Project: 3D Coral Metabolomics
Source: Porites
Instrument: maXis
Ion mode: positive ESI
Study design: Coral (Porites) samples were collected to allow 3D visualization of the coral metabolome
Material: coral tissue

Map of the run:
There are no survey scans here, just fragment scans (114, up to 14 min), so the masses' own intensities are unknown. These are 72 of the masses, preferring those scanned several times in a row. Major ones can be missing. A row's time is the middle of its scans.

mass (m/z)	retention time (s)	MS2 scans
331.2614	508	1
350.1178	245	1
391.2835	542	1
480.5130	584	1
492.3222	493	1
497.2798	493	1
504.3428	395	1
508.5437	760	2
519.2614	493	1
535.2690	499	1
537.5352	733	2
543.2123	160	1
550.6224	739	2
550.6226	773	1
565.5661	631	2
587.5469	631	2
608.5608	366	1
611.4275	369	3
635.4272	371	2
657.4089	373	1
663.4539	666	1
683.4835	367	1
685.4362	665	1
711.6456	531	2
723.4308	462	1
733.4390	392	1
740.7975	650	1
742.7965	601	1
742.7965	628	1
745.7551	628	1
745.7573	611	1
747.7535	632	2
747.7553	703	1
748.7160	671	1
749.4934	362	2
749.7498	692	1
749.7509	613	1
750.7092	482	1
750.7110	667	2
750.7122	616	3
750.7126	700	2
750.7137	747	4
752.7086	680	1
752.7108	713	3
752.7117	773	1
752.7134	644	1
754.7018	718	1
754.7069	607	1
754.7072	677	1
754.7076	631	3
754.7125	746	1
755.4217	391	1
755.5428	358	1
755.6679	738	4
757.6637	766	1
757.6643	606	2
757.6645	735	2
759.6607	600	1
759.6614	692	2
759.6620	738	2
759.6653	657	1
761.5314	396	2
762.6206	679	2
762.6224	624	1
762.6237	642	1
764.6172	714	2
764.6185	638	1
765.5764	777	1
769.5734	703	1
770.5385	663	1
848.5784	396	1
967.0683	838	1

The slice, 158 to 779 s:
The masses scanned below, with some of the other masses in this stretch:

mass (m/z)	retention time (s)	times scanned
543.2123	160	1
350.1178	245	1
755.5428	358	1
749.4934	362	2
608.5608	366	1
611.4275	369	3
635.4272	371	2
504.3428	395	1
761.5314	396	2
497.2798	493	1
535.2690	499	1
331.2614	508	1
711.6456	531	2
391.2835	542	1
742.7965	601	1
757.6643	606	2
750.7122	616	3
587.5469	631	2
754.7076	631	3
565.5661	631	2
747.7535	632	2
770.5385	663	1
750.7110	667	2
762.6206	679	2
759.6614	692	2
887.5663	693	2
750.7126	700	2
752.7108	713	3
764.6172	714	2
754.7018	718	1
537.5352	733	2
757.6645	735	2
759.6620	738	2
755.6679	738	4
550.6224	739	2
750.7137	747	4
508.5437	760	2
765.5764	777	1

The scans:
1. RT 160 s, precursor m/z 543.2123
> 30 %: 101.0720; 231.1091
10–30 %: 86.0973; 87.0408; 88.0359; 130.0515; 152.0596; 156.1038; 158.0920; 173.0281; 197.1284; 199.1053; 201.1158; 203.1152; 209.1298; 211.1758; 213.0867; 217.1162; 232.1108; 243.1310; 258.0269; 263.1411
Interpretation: Small ions: 101.0720 C4H9N2O+, 86.0973 C5H12N+. Often a marker: 86.0973 (leucine or isoleucine immonium); isomers are possible.

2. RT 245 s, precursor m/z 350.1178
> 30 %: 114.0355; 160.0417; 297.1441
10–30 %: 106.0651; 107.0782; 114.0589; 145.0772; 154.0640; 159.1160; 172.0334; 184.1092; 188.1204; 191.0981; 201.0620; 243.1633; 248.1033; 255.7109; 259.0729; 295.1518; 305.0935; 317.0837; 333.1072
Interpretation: Small ions: 106.0651 C7H8N+.

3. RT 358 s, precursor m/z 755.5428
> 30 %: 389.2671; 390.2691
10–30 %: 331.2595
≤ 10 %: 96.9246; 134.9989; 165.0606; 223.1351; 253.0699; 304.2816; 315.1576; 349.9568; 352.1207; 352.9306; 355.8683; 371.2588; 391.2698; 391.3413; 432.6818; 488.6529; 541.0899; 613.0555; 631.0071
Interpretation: Tentative composition C46H75O8+. Estimated probability 0.61.

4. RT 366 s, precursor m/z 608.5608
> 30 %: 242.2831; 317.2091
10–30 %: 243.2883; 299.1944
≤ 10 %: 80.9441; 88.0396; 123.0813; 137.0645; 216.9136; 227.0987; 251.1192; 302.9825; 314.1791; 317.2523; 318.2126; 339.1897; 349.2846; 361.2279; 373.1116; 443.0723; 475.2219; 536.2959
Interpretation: Small ions: 123.0813 C8H11O+, 88.0396 C3H6NO2+.

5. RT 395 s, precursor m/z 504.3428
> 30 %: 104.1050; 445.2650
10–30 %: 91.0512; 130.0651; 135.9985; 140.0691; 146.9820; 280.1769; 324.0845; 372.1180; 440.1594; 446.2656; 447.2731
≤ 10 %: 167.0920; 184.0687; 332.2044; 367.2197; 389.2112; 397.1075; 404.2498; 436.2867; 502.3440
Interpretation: Assigned ions: 146.9820 C2H5NaO4P+, 140.0691 C5H11NNaO2+, 130.0651 C9H8N+. Tentative composition C24H52NNaO6P+.

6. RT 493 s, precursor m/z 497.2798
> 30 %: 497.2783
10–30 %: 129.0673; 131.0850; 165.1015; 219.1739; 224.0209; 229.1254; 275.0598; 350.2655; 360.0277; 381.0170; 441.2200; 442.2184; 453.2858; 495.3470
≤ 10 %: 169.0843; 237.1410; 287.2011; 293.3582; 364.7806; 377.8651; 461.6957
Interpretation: Neutral losses: C4H8 to 441.2200. Tentative composition C28H43NaO4P+. Another ion of the same compound would help confirm this.

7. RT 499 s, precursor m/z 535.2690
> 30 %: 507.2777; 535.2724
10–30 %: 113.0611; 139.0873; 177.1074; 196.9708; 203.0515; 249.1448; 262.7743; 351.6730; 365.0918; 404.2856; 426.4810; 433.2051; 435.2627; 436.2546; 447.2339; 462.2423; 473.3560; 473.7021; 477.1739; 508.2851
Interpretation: Small ions: 139.0873 C7H11N2O+, 113.0611 C6H9O2+.

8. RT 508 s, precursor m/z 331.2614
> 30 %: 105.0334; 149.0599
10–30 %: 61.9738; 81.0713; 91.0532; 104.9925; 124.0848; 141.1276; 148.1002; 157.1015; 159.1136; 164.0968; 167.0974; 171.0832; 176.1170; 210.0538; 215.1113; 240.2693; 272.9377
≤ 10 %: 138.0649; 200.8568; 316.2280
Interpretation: Small ions: 157.1015 C12H13+. Formula candidates: C22H35O2+ 0.15.

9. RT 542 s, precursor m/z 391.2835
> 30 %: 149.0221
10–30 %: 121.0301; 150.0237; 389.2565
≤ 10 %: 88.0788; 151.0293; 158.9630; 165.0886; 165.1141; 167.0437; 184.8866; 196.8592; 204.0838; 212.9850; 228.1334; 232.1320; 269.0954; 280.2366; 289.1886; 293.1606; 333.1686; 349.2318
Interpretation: C24H39O4+; most likely C24H38O4 as [M+H]+. No structure assigned. Estimated probability 0.79. Likely class: Benzene and substituted derivatives.
Candidates for C24H38O4 [M+H]+, with the chance of each:
- 2-O-octan-3-yl 1-O-octyl benzene-1,2-dicarboxylate, CCCCCCCCOC(=O)c1ccccc1C(=O)OC(CC)CCCCC: 5%
- Dioctyl Phthalate, CCCCCCCCOC(=O)c1ccccc1C(=O)OCCCCCCCC: 4%
- 2-hexadecoxycarbonylbenzoic acid, CCCCCCCCCCCCCCCCOC(=O)c1ccccc1C(=O)O: 4%
- other: 87%

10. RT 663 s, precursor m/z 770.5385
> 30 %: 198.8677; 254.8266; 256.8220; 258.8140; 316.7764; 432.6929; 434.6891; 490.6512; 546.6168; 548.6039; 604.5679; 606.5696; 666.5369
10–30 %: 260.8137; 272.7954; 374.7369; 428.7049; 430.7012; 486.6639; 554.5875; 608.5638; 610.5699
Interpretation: Unknown.

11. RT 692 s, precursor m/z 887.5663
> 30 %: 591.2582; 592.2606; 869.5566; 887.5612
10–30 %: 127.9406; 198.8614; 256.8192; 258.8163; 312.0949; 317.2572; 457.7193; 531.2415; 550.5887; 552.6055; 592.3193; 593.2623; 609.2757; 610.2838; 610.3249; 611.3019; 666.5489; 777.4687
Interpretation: Neutral losses: H2O to 869.5566. Assigned product ions: 869.5566 C55H73N4O5+, 610.3249 C37H44N3O5+, 609.2757 C35H37N4O6+, 592.3193 C37H42N3O4+, 591.2582 C35H35N4O5+, 531.2415 C33H31N4O3+. Tentative composition C55H75N4O6+. Estimated probability 0.58. Likely class: Tetrapyrroles and derivatives.
Candidates for C55H74N4O6 [M+H]+, with the chance of each:
- Bacteriochlorophyll B, CC=C1c2cc3[nH]c4c(c3C)C(=O)C(C(=O)OC)c4c3nc(cc4[nH]c(cc(n2)C1C)c(C(C)=O)c4C)C(C)C3CCC(=O)OCC=C(C)CCCC(C)CCCC(C)CCCC(C)C: 15%
- other: 85%

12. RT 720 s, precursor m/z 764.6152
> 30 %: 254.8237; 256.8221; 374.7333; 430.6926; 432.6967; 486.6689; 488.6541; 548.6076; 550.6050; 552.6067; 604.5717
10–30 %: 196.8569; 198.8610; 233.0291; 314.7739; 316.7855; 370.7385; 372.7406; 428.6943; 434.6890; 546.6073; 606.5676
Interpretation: Tentative composition C42H87NO8P+. Much of the strong signal is not assigned to this ion.

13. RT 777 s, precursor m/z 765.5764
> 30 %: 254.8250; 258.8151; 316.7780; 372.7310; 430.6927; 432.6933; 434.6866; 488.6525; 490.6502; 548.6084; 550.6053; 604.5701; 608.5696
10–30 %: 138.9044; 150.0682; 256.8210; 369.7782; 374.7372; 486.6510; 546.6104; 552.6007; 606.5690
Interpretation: No confident match or formula.

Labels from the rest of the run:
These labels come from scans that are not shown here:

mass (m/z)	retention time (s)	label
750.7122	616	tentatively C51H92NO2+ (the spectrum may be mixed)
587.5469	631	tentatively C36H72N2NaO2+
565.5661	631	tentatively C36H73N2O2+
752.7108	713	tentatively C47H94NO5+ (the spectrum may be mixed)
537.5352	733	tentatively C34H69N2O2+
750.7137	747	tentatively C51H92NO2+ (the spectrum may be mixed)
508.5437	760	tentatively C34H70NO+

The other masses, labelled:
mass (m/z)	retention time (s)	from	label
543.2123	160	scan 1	unknown
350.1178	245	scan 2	unknown
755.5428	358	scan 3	tentatively C46H75O8+
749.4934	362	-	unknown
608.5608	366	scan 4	unknown
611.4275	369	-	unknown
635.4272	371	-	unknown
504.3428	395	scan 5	tentatively C24H52NNaO6P+
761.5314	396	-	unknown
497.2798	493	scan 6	tentatively C28H43NaO4P+
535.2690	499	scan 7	unknown
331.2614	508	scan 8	unknown
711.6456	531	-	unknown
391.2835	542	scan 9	probably C24H38O4 [M+H]+
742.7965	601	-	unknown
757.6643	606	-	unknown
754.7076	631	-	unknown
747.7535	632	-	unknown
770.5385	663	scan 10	unknown
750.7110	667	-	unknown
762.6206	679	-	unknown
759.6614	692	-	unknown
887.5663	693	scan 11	tentatively C55H75N4O6+
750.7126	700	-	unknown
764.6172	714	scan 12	tentatively C42H87NO8P+ (the spectrum may be mixed)
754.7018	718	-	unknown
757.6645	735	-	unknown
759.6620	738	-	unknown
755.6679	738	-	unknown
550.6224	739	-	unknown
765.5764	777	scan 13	unknown